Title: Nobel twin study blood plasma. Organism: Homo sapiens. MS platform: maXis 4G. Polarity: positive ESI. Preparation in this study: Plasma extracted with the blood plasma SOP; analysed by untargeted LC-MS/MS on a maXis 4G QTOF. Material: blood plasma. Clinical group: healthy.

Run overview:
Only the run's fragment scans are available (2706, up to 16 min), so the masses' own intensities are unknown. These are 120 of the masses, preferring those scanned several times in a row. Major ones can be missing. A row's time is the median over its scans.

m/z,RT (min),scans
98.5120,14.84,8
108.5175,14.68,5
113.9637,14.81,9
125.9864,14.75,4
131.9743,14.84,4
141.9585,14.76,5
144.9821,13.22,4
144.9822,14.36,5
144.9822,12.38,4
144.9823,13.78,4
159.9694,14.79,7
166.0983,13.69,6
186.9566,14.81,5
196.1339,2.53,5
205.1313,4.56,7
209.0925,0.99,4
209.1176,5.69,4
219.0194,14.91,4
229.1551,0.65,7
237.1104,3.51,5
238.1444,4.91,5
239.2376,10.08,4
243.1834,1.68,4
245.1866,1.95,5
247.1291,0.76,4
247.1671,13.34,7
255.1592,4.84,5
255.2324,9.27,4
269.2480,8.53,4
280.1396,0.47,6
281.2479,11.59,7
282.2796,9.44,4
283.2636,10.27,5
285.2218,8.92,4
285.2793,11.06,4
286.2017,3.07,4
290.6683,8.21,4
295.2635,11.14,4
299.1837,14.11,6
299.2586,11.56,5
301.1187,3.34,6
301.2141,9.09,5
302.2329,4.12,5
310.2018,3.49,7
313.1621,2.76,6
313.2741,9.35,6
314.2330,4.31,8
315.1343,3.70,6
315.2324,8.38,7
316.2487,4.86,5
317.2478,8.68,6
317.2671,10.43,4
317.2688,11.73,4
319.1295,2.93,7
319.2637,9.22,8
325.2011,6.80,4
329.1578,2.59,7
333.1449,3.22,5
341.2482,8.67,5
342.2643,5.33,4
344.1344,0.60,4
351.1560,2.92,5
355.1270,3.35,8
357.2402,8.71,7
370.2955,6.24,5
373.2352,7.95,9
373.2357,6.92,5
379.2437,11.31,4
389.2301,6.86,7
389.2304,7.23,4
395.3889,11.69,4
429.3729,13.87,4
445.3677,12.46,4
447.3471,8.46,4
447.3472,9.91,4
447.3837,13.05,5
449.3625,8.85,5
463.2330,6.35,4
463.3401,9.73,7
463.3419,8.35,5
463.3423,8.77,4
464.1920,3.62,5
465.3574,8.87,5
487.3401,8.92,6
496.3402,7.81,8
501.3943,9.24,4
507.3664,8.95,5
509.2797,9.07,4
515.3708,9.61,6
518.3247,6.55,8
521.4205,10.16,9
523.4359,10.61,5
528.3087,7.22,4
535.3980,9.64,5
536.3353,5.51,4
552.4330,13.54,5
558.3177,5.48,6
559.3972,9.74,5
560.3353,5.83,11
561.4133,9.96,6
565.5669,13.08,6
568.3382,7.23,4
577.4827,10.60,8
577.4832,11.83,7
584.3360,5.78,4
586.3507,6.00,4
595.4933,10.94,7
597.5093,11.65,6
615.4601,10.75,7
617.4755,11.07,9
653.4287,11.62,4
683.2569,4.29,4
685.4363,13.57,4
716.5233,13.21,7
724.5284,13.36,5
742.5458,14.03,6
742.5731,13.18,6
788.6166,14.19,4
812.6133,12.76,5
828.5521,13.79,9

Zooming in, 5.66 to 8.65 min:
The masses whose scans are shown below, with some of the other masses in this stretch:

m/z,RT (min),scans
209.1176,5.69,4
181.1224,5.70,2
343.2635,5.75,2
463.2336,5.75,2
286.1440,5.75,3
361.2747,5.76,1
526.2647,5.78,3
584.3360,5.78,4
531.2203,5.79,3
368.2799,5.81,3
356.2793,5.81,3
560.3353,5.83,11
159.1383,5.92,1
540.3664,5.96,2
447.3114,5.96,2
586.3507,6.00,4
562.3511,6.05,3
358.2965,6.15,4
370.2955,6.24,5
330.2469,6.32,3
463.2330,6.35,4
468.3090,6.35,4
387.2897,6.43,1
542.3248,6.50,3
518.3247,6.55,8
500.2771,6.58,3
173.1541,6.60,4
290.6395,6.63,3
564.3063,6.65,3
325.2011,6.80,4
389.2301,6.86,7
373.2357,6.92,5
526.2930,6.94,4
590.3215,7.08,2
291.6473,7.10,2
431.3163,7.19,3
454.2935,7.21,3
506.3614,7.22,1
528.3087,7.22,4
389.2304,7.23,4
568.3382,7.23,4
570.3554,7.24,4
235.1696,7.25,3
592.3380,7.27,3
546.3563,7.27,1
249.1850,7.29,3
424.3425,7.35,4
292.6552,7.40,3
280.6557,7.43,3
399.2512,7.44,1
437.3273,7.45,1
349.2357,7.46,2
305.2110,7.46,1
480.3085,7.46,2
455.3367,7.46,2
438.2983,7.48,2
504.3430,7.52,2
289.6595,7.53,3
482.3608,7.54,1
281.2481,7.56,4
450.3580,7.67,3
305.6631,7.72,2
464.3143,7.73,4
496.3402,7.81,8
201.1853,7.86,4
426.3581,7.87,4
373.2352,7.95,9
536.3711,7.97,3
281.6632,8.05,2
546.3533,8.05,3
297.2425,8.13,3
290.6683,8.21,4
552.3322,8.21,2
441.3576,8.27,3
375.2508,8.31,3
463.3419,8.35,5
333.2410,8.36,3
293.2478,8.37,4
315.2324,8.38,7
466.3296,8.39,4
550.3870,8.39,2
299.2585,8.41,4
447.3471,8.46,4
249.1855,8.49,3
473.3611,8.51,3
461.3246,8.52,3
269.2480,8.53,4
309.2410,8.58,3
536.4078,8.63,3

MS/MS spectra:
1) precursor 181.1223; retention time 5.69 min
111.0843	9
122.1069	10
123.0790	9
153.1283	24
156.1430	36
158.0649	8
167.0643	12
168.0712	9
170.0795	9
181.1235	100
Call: Tentative composition C11H17O2+. A better scan would help confirm this.

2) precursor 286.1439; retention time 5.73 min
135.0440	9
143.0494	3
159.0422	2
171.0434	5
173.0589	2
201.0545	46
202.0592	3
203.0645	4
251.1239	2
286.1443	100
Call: The ion is C17H20NO3+. Likely class: Benzodioxoles.
Peaks:
  m/z 135.0440 C8H7O2+
  m/z 143.0494 C10H7O+
  m/z 171.0434 C11H7O2+
  m/z 173.0589 C11H9O2+
  m/z 201.0545 C12H9O3+
  m/z 286.1443 C17H20NO3+ (precursor)

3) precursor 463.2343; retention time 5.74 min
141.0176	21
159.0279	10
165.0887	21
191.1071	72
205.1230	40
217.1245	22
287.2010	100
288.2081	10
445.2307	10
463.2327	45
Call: The ion is C25H35O8+.
Peaks:
  m/z 141.0176 C6H5O4+
  m/z 191.1071 C12H15O2+
  m/z 205.1230 C13H17O2+
  m/z 287.2010 C19H27O2+

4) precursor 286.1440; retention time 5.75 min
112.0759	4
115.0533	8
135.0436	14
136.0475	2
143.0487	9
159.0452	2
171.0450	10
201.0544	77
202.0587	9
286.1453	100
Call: Level 2: Piperine | C17H19NO3 | [M+H]+ | C(=O)(C=CC=Cc1ccc2c(c1)OCO2)N1CCCCC1. Belongs to Alkaloids and derivatives.
Peaks:
  m/z 112.0759 C6H10NO+ (piece *C(=O)N1CCCCC1)
  m/z 135.0436 C8H7O2+
  m/z 143.0487 C10H7O+
  m/z 171.0450 C11H7O2+
  m/z 201.0544 C12H9O3+ (piece *C(=O)C=CC=Cc1ccc2c(c1)OCO2)
  m/z 286.1453 C17H20NO3+ (precursor)

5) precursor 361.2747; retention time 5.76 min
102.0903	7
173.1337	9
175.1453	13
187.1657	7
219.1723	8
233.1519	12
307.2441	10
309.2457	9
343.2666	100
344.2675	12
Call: The ion is C23H37O3+.

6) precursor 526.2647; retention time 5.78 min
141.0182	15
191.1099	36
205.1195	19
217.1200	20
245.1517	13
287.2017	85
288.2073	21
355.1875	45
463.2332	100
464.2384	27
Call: Likely formula C26H36O10 ([M+NH4]+, ion C26H40NO10+).
Peaks:
  m/z 141.0182 C6H5O4+
  m/z 287.2017 C19H27O2+
  m/z 463.2332 C25H35O8+

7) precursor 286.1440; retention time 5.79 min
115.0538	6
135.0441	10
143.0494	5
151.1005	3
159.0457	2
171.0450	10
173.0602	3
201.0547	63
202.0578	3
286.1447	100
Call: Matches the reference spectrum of Piperine. Formula C17H19NO3, ion [M+H]+, structure O=C(C=CC=Cc1ccc2c(c1)OCO2)N1CCCCC1. (Alkaloids and derivatives).
Peaks:
  m/z 115.0538 C9H7+
  m/z 135.0441 C8H7O2+
  m/z 143.0494 C10H7O+
  m/z 171.0450 C11H7O2+
  m/z 173.0602 C11H9O2+ (piece *C=CC=Cc1ccc2c(c1)OCO2)
  m/z 201.0547 C12H9O3+ (piece *C(=O)C=CC=Cc1ccc2c(c1)OCO2)
  m/z 286.1447 C17H20NO3+ (precursor)

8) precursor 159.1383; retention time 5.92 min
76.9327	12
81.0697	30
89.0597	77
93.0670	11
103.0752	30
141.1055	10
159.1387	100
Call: Likely formula C9H18O2 ([M+H]+, ion C9H19O2+). Likely class: Fatty Acyls.
Peaks:
  m/z 81.0697 C6H9+
  m/z 103.0752 C5H11O2+
  m/z 159.1387 C9H19O2+ (precursor)

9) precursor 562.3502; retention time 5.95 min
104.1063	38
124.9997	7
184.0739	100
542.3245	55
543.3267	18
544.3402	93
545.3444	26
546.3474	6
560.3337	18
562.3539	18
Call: The ion is C26H54NNaO8P+. This ion alone may not settle the call.
Peaks:
  m/z 104.1063 C5H14NO+
  m/z 544.3402 C26H52NNaO7P+
  m/z 562.3539 C26H54NNaO8P+ (precursor)

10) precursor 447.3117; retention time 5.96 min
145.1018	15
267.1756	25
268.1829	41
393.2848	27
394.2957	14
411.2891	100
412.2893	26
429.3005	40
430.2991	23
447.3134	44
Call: The ion is C27H43O5+. Likely class: Steroids and steroid derivatives.
Peaks:
  m/z 145.1018 C11H13+
  m/z 268.1829 C19H24O+•
  m/z 411.2891 C27H39O3+
  m/z 429.3005 C27H41O4+
  m/z 447.3134 C27H43O5+ (precursor)
Candidates for C27H42O5 [M+H]+, with the chance of each:
  CC(CCC(=O)O)C1CCC2(C)C3C(=O)CC4C(C)(C)C(O)CCC4(C)C3C(=O)CC12C, p=0.19
  not listed, p=0.81

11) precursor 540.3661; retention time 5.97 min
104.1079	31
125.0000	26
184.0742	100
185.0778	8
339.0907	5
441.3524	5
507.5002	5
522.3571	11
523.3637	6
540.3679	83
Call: The ion is C26H55NO8P+. Likely class: Glycerophospholipids.
Peaks:
  m/z 104.1079 C5H14NO+
  m/z 125.0000 C2H6O4P+
  m/z 184.0742 C5H15NO4P+
  m/z 522.3571 C26H53NO7P+
  m/z 540.3679 C26H55NO8P+ (precursor)

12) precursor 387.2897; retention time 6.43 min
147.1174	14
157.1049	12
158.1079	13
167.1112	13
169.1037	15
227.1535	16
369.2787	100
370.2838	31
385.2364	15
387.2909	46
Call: The ion is C25H39O3+.

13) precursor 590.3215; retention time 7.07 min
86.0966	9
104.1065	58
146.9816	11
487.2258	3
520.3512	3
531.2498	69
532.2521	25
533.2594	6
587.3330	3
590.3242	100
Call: Lipid LPC 22:6 (C30H50NO7P, [M+Na]+); chains and positions are not fixed.
Peaks:
  m/z 86.0966 C5H12N+
  m/z 104.1065 C5H14NO+
  m/z 146.9816 C2H5NaO4P+
  m/z 531.2498 C27H41NaO7P+
  m/z 590.3242 C30H50NNaO7P+ (precursor)

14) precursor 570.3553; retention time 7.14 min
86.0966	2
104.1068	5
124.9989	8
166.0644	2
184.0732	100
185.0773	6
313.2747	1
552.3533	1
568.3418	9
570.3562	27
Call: Level 3: LPC 22:5 | C30H52NO7P | [M+H]+.
Peaks:
  m/z 104.1068 C5H14NO+
  m/z 184.0732 C5H15NO4P+
  m/z 570.3562 C30H53NO7P+ (precursor)

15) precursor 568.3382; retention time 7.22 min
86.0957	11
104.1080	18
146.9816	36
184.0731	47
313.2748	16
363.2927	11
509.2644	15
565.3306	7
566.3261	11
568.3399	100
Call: Tentative composition C28H52NNaO7P+. Likely class: Glycerophospholipids.
Peaks:
  m/z 86.0957 C5H12N+
  m/z 104.1080 C5H14NO+
  m/z 146.9816 C2H5NaO4P+
  m/z 313.2748 C19H37O3+
  m/z 363.2927 C26H37N+•
  m/z 509.2644 C25H43NaO7P+
  m/z 568.3399 C28H52NNaO7P+ (precursor)

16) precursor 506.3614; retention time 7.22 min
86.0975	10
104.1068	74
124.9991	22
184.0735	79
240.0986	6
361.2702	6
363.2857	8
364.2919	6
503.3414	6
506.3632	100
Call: The ion is C26H53NO6P+. Likely class: Glycerophospholipids. A better scan would help confirm this.
Peaks:
  m/z 86.0975 C5H12N+
  m/z 104.1068 C5H14NO+
  m/z 124.9991 C2H6O4P+
  m/z 184.0735 C5H15NO4P+
  m/z 506.3632 C26H53NO6P+ (precursor)

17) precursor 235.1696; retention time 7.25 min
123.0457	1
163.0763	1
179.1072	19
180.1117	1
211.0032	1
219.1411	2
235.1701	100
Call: [M+H]+ of C15H22O2, probably 3,5-Ditert-butyl-4-hydroxybenzaldehyde, CC(C)(C)c1cc(C=O)cc(C(C)(C)C)c1O. A better scan would help confirm this.
Peaks:
  m/z 163.0763 C10H11O2+
  m/z 179.1072 C11H15O2+ (piece *c1cc(C=O)cc(C(C)(C)C)c1O)
  m/z 235.1701 C15H23O2+ (precursor)
Candidates for C15H22O2 [M+H]+, with the chance of each:
  3,5-Ditert-butyl-4-hydroxybenzaldehyde, CC(C)(C)c1cc(C=O)cc(C(C)(C)C)c1O, p=0.74
  3,5-Di-tert-butylsalicylaldehyde, CC(C)(C)c1cc(C=O)c(O)c(C(C)(C)C)c1, p=0.11
  not listed, p=0.15

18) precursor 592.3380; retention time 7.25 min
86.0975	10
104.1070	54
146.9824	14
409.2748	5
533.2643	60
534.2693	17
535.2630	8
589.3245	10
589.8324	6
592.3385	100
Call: Elutes with scan 14, and the two masses fit one molecule, C30H52NO7P, as [M+H]+ there and [M+Na]+ here. A weak lead: LPC 22:5, C30H52NO7P, [M+Na]+.
Peaks:
  m/z 104.1070 C5H14NO+
  m/z 146.9824 C2H5NaO4P+
  m/z 409.2748 C27H37O3+
  m/z 533.2643 C27H43NaO7P+
  m/z 592.3385 C30H52NNaO7P+ (precursor)

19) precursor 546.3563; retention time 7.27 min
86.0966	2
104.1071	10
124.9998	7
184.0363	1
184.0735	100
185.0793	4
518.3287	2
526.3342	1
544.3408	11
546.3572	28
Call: Fragments are those of a lysophosphatidylcholine. Mass fits LPC 20:3, C28H52NO7P, as [M+H]+.
Peaks:
  m/z 104.1071 C5H14NO+
  m/z 124.9998 C2H6O4P+
  m/z 184.0735 C5H15NO4P+
  m/z 546.3572 C28H53NO7P+ (precursor)

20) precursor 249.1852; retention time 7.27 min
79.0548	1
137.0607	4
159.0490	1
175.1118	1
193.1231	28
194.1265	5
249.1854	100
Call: [M+H]+ of C16H24O2, probably 3',5'-Bis(tert-butyl)-4'-hydroxyacetophenone, CC(=O)c1cc(C(C)(C)C)c(O)c(C(C)(C)C)c1.
Peaks:
  m/z 137.0607 C8H9O2+
  m/z 193.1231 C12H17O2+ (piece *c1cc(C(C)=O)cc(C(C)(C)C)c1O)
  m/z 249.1854 C16H25O2+ (precursor)
Candidates for C16H24O2 [M+H]+, with the chance of each:
  3',5'-Bis(tert-butyl)-4'-hydroxyacetophenone, CC(=O)c1cc(C(C)(C)C)c(O)c(C(C)(C)C)c1, p=0.76
  1-(3,5-dibutyl-4-hydroxyphenyl)ethanone, CCCCc1cc(C(C)=O)cc(CCCC)c1O, p=0.04
  not listed, p=0.20

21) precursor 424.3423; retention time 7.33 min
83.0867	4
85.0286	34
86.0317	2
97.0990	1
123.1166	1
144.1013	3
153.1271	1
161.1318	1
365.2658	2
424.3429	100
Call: The ion is C25H46NO4+. A better scan would help confirm this.
Peaks:
  m/z 85.0286 C4H5O2+
  m/z 144.1013 C7H14NO2+
  m/z 424.3429 C25H46NO4+ (precursor)

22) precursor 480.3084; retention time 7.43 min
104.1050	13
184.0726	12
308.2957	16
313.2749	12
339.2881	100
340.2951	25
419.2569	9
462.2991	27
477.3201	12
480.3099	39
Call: The ion is C23H47NO7P+.

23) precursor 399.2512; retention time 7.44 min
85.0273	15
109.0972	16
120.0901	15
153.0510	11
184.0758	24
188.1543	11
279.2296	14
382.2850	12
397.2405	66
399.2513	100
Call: Unassigned.

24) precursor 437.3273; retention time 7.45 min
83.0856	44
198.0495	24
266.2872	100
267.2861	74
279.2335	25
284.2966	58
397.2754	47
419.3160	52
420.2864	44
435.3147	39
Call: Tentative composition C26H45O5+. This ion alone may not settle the call. Much of the strong signal is not assigned to this ion.

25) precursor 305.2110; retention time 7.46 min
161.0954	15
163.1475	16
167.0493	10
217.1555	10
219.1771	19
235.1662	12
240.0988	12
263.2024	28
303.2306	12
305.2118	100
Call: Tentative composition C19H29O3+. A better scan would help confirm this.

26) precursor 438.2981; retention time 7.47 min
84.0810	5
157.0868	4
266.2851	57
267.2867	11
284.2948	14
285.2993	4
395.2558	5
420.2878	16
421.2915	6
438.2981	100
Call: Probably LPE O-16:1, C21H44NO6P, as [M+H]+.
Peaks:
  m/z 84.0810 C5H10N+
  m/z 157.0868 C8H13O3+
  m/z 266.2851 C18H36N+
  m/z 284.2948 C18H38NO+
  m/z 395.2558 C19H40O6P+
  m/z 420.2878 C21H43NO5P+
  m/z 438.2981 C21H45NO6P+ (precursor)

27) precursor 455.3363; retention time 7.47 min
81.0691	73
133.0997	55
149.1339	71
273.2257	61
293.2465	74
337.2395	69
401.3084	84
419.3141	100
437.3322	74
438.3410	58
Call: Tentative composition C26H47O6+. A better scan would help confirm this.

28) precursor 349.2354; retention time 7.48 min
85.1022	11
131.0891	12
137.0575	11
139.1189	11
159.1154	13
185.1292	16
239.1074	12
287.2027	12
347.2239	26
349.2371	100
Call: Tentative composition C19H34NaO4+. This ion alone may not settle the call.

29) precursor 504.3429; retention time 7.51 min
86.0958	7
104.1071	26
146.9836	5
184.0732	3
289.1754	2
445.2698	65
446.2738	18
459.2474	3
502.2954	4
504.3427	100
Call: A weak lead: LPC O-16:0, C24H52NO6P, [M+Na]+. A better scan would help confirm this.
Peaks:
  m/z 86.0958 C5H12N+
  m/z 104.1071 C5H14NO+
  m/z 146.9836 C4H4O4P+
  m/z 445.2698 C21H43NaO6P+
  m/z 504.3427 C24H52NNaO6P+ (precursor)

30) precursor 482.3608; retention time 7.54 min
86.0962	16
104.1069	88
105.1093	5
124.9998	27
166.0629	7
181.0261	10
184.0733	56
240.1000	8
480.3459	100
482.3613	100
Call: Appears at about the same time as scan 29, and the two masses fit one molecule, C24H52NO6P, as [M+Na]+ there and [M+H]+ here. Probably LPC O-16:0, C24H52NO6P, as [M+H]+.
Peaks:
  m/z 86.0962 C5H12N+
  m/z 104.1069 C5H14NO+
  m/z 124.9998 C2H6O4P+
  m/z 166.0629 C5H13NO3P+
  m/z 181.0261 C5H10O5P+
  m/z 184.0733 C5H15NO4P+
  m/z 240.1000 C8H19NO5P+
  m/z 482.3613 C24H53NO6P+ (precursor)

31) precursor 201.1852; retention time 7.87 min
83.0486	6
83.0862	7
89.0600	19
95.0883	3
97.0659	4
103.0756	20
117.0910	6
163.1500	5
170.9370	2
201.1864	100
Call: The ion is C12H25O2+.
Peaks:
  m/z 83.0486 C5H7O+
  m/z 83.0862 C6H11+
  m/z 97.0659 C6H9O+
  m/z 103.0756 C5H11O2+
  m/z 117.0910 C6H13O2+
  m/z 201.1864 C12H25O2+ (precursor)

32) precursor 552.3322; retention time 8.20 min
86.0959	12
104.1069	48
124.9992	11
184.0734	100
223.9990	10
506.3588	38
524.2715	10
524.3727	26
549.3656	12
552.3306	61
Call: Low-mass fragments fit 104.1069 C5H14NO+, 86.0959 C5H12N+.

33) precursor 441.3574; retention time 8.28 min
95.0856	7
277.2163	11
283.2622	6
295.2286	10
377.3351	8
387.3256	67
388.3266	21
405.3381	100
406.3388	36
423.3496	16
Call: Likely formula C26H48O5 ([M+H]+, ion C26H49O5+). Likely class: Fatty Acyls.
Peaks:
  m/z 95.0856 C7H11+
  m/z 283.2622 C18H35O2+
  m/z 387.3256 C26H43O2+
  m/z 405.3381 C26H45O3+

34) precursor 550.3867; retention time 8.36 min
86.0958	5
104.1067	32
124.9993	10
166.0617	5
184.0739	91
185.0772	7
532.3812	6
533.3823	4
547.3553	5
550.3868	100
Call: Lipid LPC 20:1 (C28H56NO7P, [M+H]+); chains and positions are not fixed.
Peaks:
  m/z 86.0958 C5H12N+
  m/z 104.1067 C5H14NO+
  m/z 124.9993 C2H6O4P+
  m/z 184.0739 C5H15NO4P+
  m/z 550.3868 C28H57NO7P+ (precursor)

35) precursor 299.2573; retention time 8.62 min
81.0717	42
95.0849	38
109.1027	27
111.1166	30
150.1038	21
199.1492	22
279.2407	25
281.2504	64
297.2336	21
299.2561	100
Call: Low-mass fragments fit 111.1166 C8H15+.

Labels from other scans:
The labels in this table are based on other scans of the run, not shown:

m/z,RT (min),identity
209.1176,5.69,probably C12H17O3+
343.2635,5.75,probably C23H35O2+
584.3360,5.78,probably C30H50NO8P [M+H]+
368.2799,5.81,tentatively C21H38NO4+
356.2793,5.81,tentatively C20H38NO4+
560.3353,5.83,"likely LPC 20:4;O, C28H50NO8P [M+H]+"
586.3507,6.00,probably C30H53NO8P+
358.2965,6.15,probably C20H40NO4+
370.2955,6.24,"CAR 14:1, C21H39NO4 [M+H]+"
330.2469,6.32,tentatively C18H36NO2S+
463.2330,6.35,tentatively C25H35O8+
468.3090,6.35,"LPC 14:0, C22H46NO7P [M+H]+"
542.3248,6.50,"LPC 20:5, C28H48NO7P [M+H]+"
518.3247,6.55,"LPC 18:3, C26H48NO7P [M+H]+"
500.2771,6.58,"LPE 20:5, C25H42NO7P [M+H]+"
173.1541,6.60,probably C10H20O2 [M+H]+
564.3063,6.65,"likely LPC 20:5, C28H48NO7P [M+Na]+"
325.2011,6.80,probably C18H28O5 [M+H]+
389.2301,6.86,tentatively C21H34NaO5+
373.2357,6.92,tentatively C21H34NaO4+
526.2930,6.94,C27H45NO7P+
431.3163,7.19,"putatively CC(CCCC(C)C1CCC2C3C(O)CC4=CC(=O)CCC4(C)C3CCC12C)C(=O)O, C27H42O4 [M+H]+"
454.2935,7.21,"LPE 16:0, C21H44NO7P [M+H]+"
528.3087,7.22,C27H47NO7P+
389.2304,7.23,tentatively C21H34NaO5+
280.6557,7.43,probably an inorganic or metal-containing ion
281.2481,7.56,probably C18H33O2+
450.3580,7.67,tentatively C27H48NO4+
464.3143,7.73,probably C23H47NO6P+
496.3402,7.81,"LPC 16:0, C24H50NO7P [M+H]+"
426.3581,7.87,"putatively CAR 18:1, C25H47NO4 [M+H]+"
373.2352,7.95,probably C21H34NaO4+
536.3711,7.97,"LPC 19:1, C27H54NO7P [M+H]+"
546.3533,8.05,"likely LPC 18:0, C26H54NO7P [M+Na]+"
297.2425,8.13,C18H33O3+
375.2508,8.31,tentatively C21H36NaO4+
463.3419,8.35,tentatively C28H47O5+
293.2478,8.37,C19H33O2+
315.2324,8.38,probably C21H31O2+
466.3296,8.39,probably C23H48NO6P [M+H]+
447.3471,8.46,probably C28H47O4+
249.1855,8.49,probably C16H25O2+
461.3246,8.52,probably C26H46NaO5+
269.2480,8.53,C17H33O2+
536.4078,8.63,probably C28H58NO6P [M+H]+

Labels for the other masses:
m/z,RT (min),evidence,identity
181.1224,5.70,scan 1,tentatively C11H17O2+
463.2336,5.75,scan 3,C25H35O8+
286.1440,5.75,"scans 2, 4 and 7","putatively Piperine, C17H19NO3 [M+H]+"
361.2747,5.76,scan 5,probably C23H37O3+
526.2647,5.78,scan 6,probably C26H36O10 [M+NH4]+
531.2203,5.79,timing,probably [M+Na]+ of the molecule that gives 526.2647 (C26H36O10)
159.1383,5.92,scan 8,probably C9H18O2 [M+H]+
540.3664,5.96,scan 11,C26H55NO8P+
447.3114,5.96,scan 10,C27H43O5+
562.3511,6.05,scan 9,probably C26H54NNaO8P+
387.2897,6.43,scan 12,probably C25H39O3+
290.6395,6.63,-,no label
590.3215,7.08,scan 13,"LPC 22:6, C30H50NO7P [M+Na]+"
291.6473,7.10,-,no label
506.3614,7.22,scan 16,probably C26H53NO6P+
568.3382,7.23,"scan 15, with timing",probably [M+Na]+ of the molecule that gives 546.3563 (LPC 20:3)
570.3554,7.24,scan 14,"LPC 22:5, C30H52NO7P [M+H]+"
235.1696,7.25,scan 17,"likely 3,5-Ditert-butyl-4-hydroxybenzaldehyde, C15H22O2 [M+H]+, usually a lab contaminant"
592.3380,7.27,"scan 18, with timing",probably [M+Na]+ of the molecule that gives 570.3554 (LPC 22:5)
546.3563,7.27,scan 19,"LPC 20:3, C28H52NO7P [M+H]+"
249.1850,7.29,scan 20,"likely 3',5'-Bis(tert-butyl)-4'-hydroxyacetophenone, C16H24O2 [M+H]+, usually a lab contaminant"
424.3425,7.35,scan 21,probably C25H46NO4+
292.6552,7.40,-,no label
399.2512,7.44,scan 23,no label
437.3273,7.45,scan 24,tentatively C26H45O5+ (the spectrum may be mixed)
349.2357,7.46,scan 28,tentatively C19H34NaO4+
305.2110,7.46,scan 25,tentatively C19H29O3+
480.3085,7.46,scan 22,probably C23H47NO7P+
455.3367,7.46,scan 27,tentatively C26H47O6+
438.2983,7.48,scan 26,"likely LPE O-16:1, C21H44NO6P [M+H]+"
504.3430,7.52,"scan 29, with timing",probably [M+Na]+ of the molecule that gives 482.3608 (likely LPC O-16:0)
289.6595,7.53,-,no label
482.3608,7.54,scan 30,"likely LPC O-16:0, C24H52NO6P [M+H]+"
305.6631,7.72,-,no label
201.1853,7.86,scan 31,C12H25O2+
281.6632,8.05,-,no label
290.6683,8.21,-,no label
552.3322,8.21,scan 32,no label
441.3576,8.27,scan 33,probably C26H48O5 [M+H]+
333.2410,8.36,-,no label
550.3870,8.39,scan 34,"LPC 20:1, C28H56NO7P [M+H]+"
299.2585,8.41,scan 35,no label
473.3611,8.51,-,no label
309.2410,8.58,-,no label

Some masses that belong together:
- At 5.78 min, 2 masses probably come from one molecule, C26H36O10: 526.2647 [M+NH4]+ and 531.2203 [M+Na]+.
- At 7.24 min, 2 masses probably come from one molecule, LPC 22:5 (C30H52NO7P): 570.3554 [M+H]+ and 592.3380 [M+Na]+.
- At 7.27 min, 2 masses probably come from one molecule, LPC 20:3 (C28H52NO7P): 546.3563 [M+H]+ and 568.3382 [M+Na]+.
- At 7.54 min, 2 masses probably come from one molecule, likely LPC O-16:0 (C24H52NO6P): 482.3608 [M+H]+ and 504.3430 [M+Na]+.